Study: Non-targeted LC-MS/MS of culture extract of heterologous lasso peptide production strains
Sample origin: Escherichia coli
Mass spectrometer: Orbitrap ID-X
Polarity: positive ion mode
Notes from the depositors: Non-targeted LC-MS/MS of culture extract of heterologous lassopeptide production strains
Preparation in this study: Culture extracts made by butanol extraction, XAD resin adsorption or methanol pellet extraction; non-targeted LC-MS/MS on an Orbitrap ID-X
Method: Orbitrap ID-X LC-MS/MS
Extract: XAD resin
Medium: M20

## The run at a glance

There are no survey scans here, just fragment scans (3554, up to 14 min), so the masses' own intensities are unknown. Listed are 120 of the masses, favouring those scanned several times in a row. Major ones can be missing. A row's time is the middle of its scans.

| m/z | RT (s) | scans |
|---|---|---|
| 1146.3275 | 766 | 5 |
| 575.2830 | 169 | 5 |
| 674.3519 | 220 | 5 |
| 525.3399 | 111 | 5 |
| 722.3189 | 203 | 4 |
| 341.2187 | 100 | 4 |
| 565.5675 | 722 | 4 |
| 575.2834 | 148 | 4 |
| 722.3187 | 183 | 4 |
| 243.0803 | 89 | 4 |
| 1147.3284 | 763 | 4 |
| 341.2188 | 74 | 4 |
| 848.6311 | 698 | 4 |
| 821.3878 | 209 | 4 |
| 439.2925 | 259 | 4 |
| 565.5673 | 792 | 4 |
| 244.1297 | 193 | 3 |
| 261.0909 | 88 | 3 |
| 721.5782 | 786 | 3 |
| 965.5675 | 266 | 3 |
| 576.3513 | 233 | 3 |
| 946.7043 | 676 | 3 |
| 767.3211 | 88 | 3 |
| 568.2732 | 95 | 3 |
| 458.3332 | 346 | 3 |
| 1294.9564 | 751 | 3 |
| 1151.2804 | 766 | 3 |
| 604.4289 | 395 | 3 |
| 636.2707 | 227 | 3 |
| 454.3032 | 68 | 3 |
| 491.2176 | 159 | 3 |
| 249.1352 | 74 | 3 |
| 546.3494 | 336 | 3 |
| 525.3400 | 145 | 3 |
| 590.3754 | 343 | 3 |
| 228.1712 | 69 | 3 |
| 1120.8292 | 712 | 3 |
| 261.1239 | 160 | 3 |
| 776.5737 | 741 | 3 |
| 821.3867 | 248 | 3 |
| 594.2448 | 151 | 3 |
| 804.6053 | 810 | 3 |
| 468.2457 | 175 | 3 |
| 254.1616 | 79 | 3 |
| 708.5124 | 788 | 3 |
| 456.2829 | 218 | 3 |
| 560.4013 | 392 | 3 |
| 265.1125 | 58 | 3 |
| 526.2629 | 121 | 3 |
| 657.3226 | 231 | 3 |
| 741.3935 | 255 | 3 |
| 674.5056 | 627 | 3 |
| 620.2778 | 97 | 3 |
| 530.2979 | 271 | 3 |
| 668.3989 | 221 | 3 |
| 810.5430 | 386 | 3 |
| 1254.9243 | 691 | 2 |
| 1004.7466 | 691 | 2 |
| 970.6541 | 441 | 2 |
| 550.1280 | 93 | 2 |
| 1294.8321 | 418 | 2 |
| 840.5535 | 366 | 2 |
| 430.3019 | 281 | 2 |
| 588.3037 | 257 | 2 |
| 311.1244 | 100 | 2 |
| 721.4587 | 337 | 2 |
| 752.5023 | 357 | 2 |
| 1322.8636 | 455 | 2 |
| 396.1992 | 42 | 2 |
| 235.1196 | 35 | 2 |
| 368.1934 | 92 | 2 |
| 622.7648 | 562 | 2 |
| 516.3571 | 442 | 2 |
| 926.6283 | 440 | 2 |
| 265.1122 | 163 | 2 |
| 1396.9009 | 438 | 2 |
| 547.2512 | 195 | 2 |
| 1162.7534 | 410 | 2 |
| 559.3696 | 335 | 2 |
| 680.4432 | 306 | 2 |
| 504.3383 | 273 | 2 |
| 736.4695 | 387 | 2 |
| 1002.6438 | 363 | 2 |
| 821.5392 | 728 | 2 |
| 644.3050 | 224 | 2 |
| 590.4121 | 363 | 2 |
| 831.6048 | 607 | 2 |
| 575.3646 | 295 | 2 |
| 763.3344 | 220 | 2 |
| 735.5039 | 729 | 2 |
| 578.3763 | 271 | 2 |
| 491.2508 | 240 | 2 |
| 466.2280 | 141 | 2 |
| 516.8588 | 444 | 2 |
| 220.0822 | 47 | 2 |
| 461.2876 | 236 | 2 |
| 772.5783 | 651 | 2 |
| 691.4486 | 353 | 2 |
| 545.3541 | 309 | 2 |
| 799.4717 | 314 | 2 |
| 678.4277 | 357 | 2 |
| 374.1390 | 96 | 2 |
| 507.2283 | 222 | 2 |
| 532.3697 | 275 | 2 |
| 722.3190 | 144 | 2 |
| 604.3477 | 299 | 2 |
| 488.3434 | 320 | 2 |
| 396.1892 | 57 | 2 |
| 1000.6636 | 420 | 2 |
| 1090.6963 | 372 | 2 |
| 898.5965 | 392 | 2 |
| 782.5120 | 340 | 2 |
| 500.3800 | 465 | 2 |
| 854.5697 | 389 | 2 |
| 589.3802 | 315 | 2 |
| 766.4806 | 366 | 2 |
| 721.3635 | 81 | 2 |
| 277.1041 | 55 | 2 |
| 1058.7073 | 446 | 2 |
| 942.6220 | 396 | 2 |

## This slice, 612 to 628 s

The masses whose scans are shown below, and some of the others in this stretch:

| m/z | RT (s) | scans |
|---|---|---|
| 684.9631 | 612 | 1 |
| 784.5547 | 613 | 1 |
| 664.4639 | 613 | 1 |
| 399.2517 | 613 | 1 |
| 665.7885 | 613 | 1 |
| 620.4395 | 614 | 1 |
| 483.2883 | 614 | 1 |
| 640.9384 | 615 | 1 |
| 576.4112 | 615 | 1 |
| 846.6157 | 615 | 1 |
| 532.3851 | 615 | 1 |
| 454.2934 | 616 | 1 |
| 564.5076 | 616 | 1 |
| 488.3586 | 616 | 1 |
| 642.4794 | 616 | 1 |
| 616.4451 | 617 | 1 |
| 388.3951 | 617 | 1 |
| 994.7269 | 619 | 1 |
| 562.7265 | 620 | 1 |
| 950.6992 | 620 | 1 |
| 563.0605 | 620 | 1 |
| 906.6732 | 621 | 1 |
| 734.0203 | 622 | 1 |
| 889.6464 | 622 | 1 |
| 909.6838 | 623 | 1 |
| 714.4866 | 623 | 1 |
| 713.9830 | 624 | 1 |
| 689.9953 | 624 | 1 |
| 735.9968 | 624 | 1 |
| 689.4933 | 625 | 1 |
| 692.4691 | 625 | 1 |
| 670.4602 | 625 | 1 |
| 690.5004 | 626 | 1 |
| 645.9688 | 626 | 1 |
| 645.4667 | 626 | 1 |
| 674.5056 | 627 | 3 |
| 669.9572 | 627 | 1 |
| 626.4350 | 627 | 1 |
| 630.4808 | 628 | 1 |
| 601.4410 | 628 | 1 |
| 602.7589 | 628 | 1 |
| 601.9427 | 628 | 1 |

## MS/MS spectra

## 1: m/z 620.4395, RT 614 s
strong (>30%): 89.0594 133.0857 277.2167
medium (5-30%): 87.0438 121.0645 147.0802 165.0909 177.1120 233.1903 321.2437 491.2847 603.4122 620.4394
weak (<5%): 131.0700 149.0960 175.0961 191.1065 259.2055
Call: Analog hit: Nonoxynol-9 | CCCCCCCCCc1ccc(OCCOCCOCCOCCOCCOCCOCCOCCOCCO)cc1 | [M+NH4]+ | delta -14.0157 | -CH2. Ion C32H62NO10+, neutral C32H58O10. Likely change: one CH2 fewer (demethylated form or lower homolog). Treat the relationship as a lead only.
Peaks: m/z 87.0438 C4H7O2+; m/z 89.0594 C4H9O2+; m/z 121.0645 C8H9O+; m/z 131.0700 C6H11O3+; m/z 147.0802 C10H11O+; m/z 149.0960 C10H13O+; m/z 165.0909 C10H13O2+; m/z 175.0961 C8H15O4+; m/z 177.1120 C8H17O4+; m/z 191.1065 C12H15O2+; m/z 233.1903 C16H25O+; m/z 259.2055 C18H27O+; m/z 277.2167 C18H29O2+; m/z 321.2437 C20H33O3+; m/z 491.2847 C24H43O10+; m/z 603.4122 C32H59O10+ (loss of NH3); m/z 620.4394 precursor

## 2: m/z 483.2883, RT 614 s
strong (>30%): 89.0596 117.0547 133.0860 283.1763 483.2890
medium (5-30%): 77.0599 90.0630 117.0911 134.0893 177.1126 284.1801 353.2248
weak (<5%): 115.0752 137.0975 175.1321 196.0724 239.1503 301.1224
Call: Low-mass fragments fit 117.0911 C6H13O2+, 117.0547 C5H9O3+, 89.0596 C4H9O2+, 77.0599 C3H9O2+. Possible markers: 89.0596 (polyethylene glycol unit). No formula scored well. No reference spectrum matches.

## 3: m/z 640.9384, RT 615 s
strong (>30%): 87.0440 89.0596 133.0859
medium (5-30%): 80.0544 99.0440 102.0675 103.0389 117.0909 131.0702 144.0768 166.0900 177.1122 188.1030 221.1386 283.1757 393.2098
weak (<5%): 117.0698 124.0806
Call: Low-mass fragments fit 144.0768 C5H10N3O2+, 131.0702 C6H11O3+, 117.0909 C6H13O2+, 103.0389 C4H7O3+, 99.0440 C5H7O2+, 89.0596 C4H9O2+, 87.0440 C4H7O2+. Possible markers: 89.0596 (polyethylene glycol unit). No formula scored well. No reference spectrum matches.

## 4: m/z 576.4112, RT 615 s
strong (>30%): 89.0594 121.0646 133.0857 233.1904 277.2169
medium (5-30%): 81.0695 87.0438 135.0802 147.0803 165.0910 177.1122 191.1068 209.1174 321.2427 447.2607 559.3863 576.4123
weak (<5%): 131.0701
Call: Tentatively Anapoe-X-114, CC(C)(C)CC(C)(C)c1ccc(OCCOCCOCCOCCOCCOCCOCCOCCO)cc1 (C30H54O9, [M+NH4]+).
Chance of each structure for C30H54O9 [M+NH4]+: Anapoe-X-114, CC(C)(C)CC(C)(C)c1ccc(OCCOCCOCCOCCOCCOCCOCCOCCO)cc1 0.53; CCCCCCCCc1ccc(OCCOCCOCCOCCOCCOCCOCCOCCO)cc1 0.11; something else 0.36
Peaks: m/z 81.0695 C6H9+; m/z 87.0438 C4H7O2+; m/z 89.0594 C4H9O2+; m/z 121.0646 C8H9O+; m/z 131.0701 C6H11O3+; m/z 135.0802 C9H11O+; m/z 147.0803 C10H11O+; m/z 165.0910 C10H13O2+; m/z 177.1122 C8H17O4+; m/z 191.1068 C12H15O2+; m/z 209.1174 C12H17O3+; m/z 233.1904 C16H25O+; m/z 277.2169 C18H29O2+; m/z 447.2607 C22H39O9+; m/z 559.3863 C30H55O9+ (loss of NH3); m/z 576.4123 precursor

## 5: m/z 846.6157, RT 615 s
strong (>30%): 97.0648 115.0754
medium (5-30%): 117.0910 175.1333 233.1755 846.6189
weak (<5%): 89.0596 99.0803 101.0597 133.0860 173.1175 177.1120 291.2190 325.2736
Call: Ion formula probably C42H88NO15+.
Chance of each structure for C42H84O15 [M+NH4]+: CC(O)COC(C)COC(C)COC(C)COC(C)COC(C)COC(C)COC(C)COC(C)COC(C)COC(C)COC(C)COC(C)COCC1CO1 (in silico) 0.15; something else 0.85
Peaks: m/z 89.0596 C4H9O2+; m/z 97.0648 C6H9O+; m/z 115.0754 C6H11O2+; m/z 117.0910 C6H13O2+; m/z 175.1333 C9H19O3+; m/z 233.1755 C12H25O4+; m/z 846.6189 precursor

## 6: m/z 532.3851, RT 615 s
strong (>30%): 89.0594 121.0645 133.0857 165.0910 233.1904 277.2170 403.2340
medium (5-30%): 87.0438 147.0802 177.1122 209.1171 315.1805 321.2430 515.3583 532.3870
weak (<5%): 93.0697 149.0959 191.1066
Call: Composition C28H54NO8+; not identified further. Class: Benzene and substituted derivatives.
Peaks: m/z 87.0438 C4H7O2+; m/z 93.0697 C7H9+; m/z 121.0645 C8H9O+; m/z 147.0802 C10H11O+; m/z 149.0959 C10H13O+; m/z 165.0910 C10H13O2+; m/z 209.1171 C12H17O3+; m/z 233.1904 C16H25O+; m/z 277.2170 C18H29O2+; m/z 315.1805 C16H27O6+; m/z 403.2340 C20H35O8+; m/z 515.3583 C28H51O8+ (loss of NH3); m/z 532.3870 precursor

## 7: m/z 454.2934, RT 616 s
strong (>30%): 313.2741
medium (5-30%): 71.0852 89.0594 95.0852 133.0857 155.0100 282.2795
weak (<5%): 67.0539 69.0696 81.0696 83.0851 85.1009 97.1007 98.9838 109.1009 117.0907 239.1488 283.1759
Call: Fragments are those of a lysophosphatidylethanolamine. Mass fits LPE 16:0, C21H44NO7P, as [M+H]+.
Peaks: m/z 71.0852 C5H11+; m/z 85.1009 C6H13+; m/z 89.0594 C4H9O2+; m/z 95.0852 C7H11+; m/z 117.0907 C6H13O2+; m/z 155.0100 C3H8O5P+; m/z 282.2795 C18H36NO+; m/z 313.2741 C19H37O3+

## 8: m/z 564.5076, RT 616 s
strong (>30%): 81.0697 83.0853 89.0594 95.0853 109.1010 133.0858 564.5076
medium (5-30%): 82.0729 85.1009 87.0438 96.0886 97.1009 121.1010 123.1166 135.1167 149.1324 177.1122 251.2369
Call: Low-mass fragments fit 149.1324 C11H17+, 135.1167 C10H15+, 123.1166 C9H15+, 121.1010 C9H13+, 109.1010 C8H13+, 97.1009 C7H13+, 95.0853 C7H11+, 89.0594 C4H9O2+, 87.0438 C4H7O2+, 85.1009 C6H13+, 83.0853 C6H11+, 81.0697 C6H9+. Possible markers: 89.0594 (polyethylene glycol unit). No formula scored well. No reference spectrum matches.

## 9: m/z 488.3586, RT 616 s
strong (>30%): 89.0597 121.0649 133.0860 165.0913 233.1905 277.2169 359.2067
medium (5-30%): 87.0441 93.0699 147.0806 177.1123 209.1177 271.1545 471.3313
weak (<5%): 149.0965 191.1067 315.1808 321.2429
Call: Composition C26H50NO7+; not identified further. Class: Benzene and substituted derivatives.
Peaks: m/z 87.0441 C4H7O2+; m/z 93.0699 C7H9+; m/z 121.0649 C8H9O+; m/z 147.0806 C10H11O+; m/z 165.0913 C10H13O2+; m/z 209.1177 C12H17O3+; m/z 233.1905 C16H25O+; m/z 271.1545 C14H23O5+; m/z 359.2067 C18H31O7+; m/z 471.3313 C26H47O7+ (loss of NH3)

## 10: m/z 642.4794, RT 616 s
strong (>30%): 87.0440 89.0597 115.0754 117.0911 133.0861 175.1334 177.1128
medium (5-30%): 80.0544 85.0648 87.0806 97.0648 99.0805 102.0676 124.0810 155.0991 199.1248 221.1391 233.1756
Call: Ion C32H68NO11+, likely [M+NH4]+ of C32H64O11; structure open.
Peaks: m/z 85.0648 C5H9O+; m/z 87.0440 C4H7O2+; m/z 87.0806 C5H11O+; m/z 89.0597 C4H9O2+; m/z 97.0648 C6H9O+; m/z 99.0805 C6H11O+; m/z 115.0754 C6H11O2+; m/z 117.0911 C6H13O2+; m/z 175.1334 C9H19O3+; m/z 177.1128 C8H17O4+; m/z 221.1391 C10H21O5+; m/z 233.1756 C12H25O4+

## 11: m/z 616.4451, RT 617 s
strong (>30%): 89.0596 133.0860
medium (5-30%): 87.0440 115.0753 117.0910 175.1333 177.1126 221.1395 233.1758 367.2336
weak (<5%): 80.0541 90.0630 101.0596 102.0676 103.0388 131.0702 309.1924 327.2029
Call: Low-mass fragments fit 117.0910 C6H13O2+, 115.0753 C6H11O2+, 89.0596 C4H9O2+, 87.0440 C4H7O2+. Possible markers: 89.0596 (polyethylene glycol unit). No formula scored well. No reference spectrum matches.

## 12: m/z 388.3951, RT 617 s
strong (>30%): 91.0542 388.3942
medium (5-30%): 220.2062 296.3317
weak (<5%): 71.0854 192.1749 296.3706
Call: Composition C27H50N+; not identified further. Class: Benzene and substituted derivatives.
Peaks: m/z 91.0542 C7H7+; m/z 192.1749 C13H22N+; m/z 220.2062 C15H26N+; m/z 296.3317 C20H42N+ (loss of C7H8); m/z 388.3942 precursor

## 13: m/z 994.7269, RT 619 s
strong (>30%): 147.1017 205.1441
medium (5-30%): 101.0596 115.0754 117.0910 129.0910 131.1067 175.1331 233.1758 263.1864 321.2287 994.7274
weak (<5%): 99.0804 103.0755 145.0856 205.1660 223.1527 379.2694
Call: Low-mass fragments fit 147.1017 C7H15O3+, 131.1067 C7H15O2+, 129.0910 C7H13O2+, 117.0910 C6H13O2+, 115.0754 C6H11O2+, 101.0596 C5H9O2+. No formula scored well. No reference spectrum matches.

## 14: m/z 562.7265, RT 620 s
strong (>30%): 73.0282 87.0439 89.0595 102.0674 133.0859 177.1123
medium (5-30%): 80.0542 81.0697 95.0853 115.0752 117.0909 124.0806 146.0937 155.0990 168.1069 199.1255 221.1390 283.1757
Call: Low-mass fragments fit 117.0909 C6H13O2+, 115.0752 C6H11O2+, 95.0853 C7H11+, 89.0595 C4H9O2+, 87.0439 C4H7O2+, 81.0697 C6H9+, 73.0282 C3H5O2+. Possible markers: 89.0595 (polyethylene glycol unit). No formula scored well. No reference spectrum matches.

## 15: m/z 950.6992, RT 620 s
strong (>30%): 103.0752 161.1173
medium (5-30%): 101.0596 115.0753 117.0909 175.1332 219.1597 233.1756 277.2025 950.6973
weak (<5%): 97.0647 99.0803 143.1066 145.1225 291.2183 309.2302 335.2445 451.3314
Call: Ion formula probably C47H100NO17+.
Chance of each structure for C47H96O17 [M+NH4]+: CC(O)COC(C)COC(C)COC(C)COC(C)COC(C)COC(C)COC(C)COC(C)COC(C)COC(C)COC(C)COC(C)COC(C)COC(C)COCCO (in silico) 0.08; CC(CO)OCC(C)OCC(C)OCC(C)OCC(C)OCC(C)OCC(C)OCC(C)OCC(C)OCC(C)OCC(C)OCC(C)OCC(C)OCC(C)OCC(C)OCCO (in silico) 0.05; something else 0.87
Peaks: m/z 101.0596 C5H9O2+; m/z 103.0752 C5H11O2+; m/z 115.0753 C6H11O2+; m/z 117.0909 C6H13O2+; m/z 161.1173 C8H17O3+; m/z 175.1332 C9H19O3+; m/z 219.1597 C11H23O4+; m/z 233.1756 C12H25O4+; m/z 950.6973 precursor

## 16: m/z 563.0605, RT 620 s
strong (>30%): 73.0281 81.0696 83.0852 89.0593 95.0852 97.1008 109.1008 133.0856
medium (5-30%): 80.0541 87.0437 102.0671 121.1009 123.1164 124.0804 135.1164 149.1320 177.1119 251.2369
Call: Low-mass fragments fit 149.1320 C11H17+, 135.1164 C10H15+, 123.1164 C9H15+, 121.1009 C9H13+, 109.1008 C8H13+, 97.1008 C7H13+, 95.0852 C7H11+, 89.0593 C4H9O2+, 87.0437 C4H7O2+, 83.0852 C6H11+, 81.0696 C6H9+, 73.0281 C3H5O2+. Possible markers: 89.0593 (polyethylene glycol unit). Ranked ion formulas (unconfirmed): C24H20O14P+ 0.13. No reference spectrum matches.

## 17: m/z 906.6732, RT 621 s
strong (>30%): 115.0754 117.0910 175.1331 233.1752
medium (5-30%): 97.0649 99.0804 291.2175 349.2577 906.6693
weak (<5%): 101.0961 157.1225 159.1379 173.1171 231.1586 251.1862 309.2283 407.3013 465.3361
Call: [M+NH4]+ of C45H92O16; a weak lead is CC(O)COC(C)COC(C)COC(C)COC(C)COC(C)COC(C)COC(C)COC(C)COC(C)COC(C)COC(C)COC(C)COC(C)COC(C)CO or something close to it. Class: Organooxygen compounds.
Chance of each structure for C45H92O16 [M+NH4]+: CC(O)COC(C)COC(C)COC(C)COC(C)COC(C)COC(C)COC(C)COC(C)COC(C)COC(C)COC(C)COC(C)COC(C)COC(C)CO 0.45; something else 0.55
Peaks: m/z 97.0649 C6H9O+; m/z 99.0804 C6H11O+; m/z 101.0961 C6H13O+; m/z 115.0754 C6H11O2+; m/z 117.0910 C6H13O2+; m/z 175.1331 C9H19O3+; m/z 233.1752 C12H25O4+; m/z 291.2175 C15H31O5+; m/z 349.2577 C18H37O6+; m/z 906.6693 precursor

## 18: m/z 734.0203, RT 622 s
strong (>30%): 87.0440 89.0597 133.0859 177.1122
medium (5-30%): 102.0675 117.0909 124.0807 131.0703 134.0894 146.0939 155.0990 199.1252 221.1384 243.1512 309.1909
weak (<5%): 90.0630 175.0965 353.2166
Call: Low-mass fragments fit 131.0703 C6H11O3+, 117.0909 C6H13O2+, 89.0597 C4H9O2+, 87.0440 C4H7O2+. Possible markers: 89.0597 (polyethylene glycol unit). No formula scored well. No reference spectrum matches.

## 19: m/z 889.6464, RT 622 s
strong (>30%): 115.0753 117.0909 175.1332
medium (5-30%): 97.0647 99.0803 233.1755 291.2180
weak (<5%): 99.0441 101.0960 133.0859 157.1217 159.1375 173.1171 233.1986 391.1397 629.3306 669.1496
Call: Appears at about the same time as scan 17, and together they fit one molecule, C45H92O16, as [M+NH4]+ there and [M+H]+ here. [M+H]+ of C45H92O16, probably CC(O)COC(C)COC(C)COC(C)COC(C)COC(C)COC(C)COC(C)COC(C)COC(C)COC(C)COC(C)COC(C)COC(C)COC(C)CO. Class: Organooxygen compounds.
Chance of each structure for C45H92O16 [M+H]+: CC(O)COC(C)COC(C)COC(C)COC(C)COC(C)COC(C)COC(C)COC(C)COC(C)COC(C)COC(C)COC(C)COC(C)COC(C)CO 0.74; something else 0.26
Peaks: m/z 97.0647 C6H9O+; m/z 99.0803 C6H11O+; m/z 101.0960 C6H13O+; m/z 115.0753 C6H11O2+; m/z 117.0909 C6H13O2+; m/z 175.1332 C9H19O3+; m/z 233.1755 C12H25O4+

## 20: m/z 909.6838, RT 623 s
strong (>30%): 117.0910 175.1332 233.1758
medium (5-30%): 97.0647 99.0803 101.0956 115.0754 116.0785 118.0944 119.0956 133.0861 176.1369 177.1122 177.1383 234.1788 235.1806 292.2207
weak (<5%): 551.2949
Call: Low-mass fragments fit 117.0910 C6H13O2+, 115.0754 C6H11O2+, 99.0803 C6H11O+, 97.0647 C6H9O+. No formula scored well. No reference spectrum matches.

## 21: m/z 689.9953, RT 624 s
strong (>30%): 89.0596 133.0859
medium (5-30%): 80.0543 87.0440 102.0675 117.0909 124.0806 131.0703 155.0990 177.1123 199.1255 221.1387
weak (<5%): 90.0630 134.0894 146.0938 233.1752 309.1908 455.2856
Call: Low-mass fragments fit 131.0703 C6H11O3+, 117.0909 C6H13O2+, 89.0596 C4H9O2+, 87.0440 C4H7O2+. Possible markers: 89.0596 (polyethylene glycol unit). No formula scored well. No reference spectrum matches.

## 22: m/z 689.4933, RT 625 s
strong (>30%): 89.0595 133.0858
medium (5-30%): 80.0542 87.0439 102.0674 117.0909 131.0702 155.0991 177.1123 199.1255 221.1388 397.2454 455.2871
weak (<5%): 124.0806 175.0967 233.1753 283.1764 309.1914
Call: Low-mass fragments fit 131.0702 C6H11O3+, 117.0909 C6H13O2+, 89.0595 C4H9O2+, 87.0439 C4H7O2+. Possible markers: 89.0595 (polyethylene glycol unit). No formula scored well. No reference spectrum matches.

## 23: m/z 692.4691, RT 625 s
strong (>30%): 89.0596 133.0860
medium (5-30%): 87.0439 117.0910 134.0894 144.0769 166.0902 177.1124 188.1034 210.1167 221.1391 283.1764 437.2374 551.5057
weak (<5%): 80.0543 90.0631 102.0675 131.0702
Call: Low-mass fragments fit 144.0769 C5H10N3O2+, 117.0910 C6H13O2+, 89.0596 C4H9O2+, 87.0439 C4H7O2+. Possible markers: 89.0596 (polyethylene glycol unit). No formula scored well. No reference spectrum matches.

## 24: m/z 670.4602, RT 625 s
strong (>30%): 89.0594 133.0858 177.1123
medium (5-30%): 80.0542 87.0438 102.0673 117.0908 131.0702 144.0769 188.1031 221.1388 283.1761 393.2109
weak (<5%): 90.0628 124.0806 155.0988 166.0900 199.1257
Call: Low-mass fragments fit 144.0769 C5H10N3O2+, 131.0702 C6H11O3+, 117.0908 C6H13O2+, 89.0594 C4H9O2+, 87.0438 C4H7O2+. Possible markers: 89.0594 (polyethylene glycol unit). No formula scored well. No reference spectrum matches.

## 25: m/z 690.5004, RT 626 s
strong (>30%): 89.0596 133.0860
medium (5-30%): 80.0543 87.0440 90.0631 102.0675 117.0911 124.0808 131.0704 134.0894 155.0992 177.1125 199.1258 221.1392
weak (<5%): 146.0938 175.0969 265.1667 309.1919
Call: Ion formula probably C33H72NO13+. Class: Organooxygen compounds.
Chance of each structure for C33H68O13 [M+NH4]+: CCCCCCCCCOCCOCCOCCOCCOCCOCCOCCOCCOCCOCCOCCOCCO 0.13; something else 0.87
Peaks: m/z 87.0440 C4H7O2+; m/z 89.0596 C4H9O2+; m/z 117.0911 C6H13O2+; m/z 131.0704 C6H11O3+; m/z 175.0969 C8H15O4+; m/z 177.1125 C8H17O4+; m/z 221.1392 C10H21O5+; m/z 309.1919 C14H29O7+

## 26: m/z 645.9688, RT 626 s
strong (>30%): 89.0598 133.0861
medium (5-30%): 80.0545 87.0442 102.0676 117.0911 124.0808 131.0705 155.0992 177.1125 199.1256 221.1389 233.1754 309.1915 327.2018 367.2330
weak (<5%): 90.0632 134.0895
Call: Low-mass fragments fit 131.0705 C6H11O3+, 117.0911 C6H13O2+, 89.0598 C4H9O2+, 87.0442 C4H7O2+. Possible markers: 89.0598 (polyethylene glycol unit). No formula scored well. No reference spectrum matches.

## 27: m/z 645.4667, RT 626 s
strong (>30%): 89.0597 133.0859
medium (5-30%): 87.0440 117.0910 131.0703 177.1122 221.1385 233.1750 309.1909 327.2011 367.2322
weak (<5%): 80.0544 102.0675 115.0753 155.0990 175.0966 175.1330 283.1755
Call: Low-mass fragments fit 131.0703 C6H11O3+, 117.0910 C6H13O2+, 89.0597 C4H9O2+, 87.0440 C4H7O2+. Possible markers: 89.0597 (polyethylene glycol unit). No formula scored well. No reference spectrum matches.

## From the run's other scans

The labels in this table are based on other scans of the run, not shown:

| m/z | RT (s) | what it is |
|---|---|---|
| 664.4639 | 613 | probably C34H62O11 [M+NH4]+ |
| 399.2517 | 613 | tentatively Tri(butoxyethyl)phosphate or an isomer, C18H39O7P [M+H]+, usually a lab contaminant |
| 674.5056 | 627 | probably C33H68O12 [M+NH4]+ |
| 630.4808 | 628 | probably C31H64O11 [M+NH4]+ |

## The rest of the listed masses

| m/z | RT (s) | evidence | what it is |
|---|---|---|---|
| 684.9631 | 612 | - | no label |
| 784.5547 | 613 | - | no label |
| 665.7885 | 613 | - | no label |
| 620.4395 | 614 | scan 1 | probably C32H58O10 [M+NH4]+ |
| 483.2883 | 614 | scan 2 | no label |
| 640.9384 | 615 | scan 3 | no label |
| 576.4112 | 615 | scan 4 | tentatively Anapoe-X-114, C30H54O9 [M+NH4]+, usually a lab contaminant |
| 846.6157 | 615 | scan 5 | tentatively C42H88NO15+ |
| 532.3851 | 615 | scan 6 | C28H54NO8+ |
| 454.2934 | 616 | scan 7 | LPE 16:0, C21H44NO7P [M+H]+ |
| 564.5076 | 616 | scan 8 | no label |
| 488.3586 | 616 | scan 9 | C26H50NO7+ |
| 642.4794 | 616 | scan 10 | probably C32H64O11 [M+NH4]+ |
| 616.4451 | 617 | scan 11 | no label |
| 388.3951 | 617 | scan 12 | C27H50N+ |
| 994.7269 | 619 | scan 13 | no label |
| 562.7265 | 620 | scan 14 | no label |
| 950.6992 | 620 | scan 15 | tentatively C47H100NO17+ |
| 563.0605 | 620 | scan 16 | no label |
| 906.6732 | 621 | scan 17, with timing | probably [M+NH4]+ of the molecule that gives 889.6464 (C45H92O16), usually a lab contaminant |
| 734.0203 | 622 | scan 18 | no label |
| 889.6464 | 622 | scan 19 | likely CC(O)COC(C)COC(C)COC(C)COC(C)COC(C)COC(C)COC(C)COC(C)COC(C)COC(C)COC(C)COC(C)COC(C)COC(C)CO, C45H92O16 [M+H]+, usually a lab contaminant |
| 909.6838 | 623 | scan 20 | no label |
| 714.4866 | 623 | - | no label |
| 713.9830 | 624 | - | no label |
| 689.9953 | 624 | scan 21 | no label |
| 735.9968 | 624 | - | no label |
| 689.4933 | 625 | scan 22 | no label |
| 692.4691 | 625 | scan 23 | no label |
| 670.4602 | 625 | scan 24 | no label |
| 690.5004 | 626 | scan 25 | tentatively C33H72NO13+ |
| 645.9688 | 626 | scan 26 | no label |
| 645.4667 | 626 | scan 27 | no label |
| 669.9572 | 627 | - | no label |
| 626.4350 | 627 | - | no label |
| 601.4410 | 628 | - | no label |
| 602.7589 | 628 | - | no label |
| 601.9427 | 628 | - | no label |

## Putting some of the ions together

- At 622 s, 2 masses probably come from one molecule, likely CC(O)COC(C)COC(C)COC(C)COC(C)COC(C)COC(C)COC(C)COC(C)COC(C)COC(C)COC(C)COC(C)COC(C)COC(C)CO (C45H92O16), usually a lab contaminant: 889.6464 [M+H]+ and 906.6732 [M+NH4]+.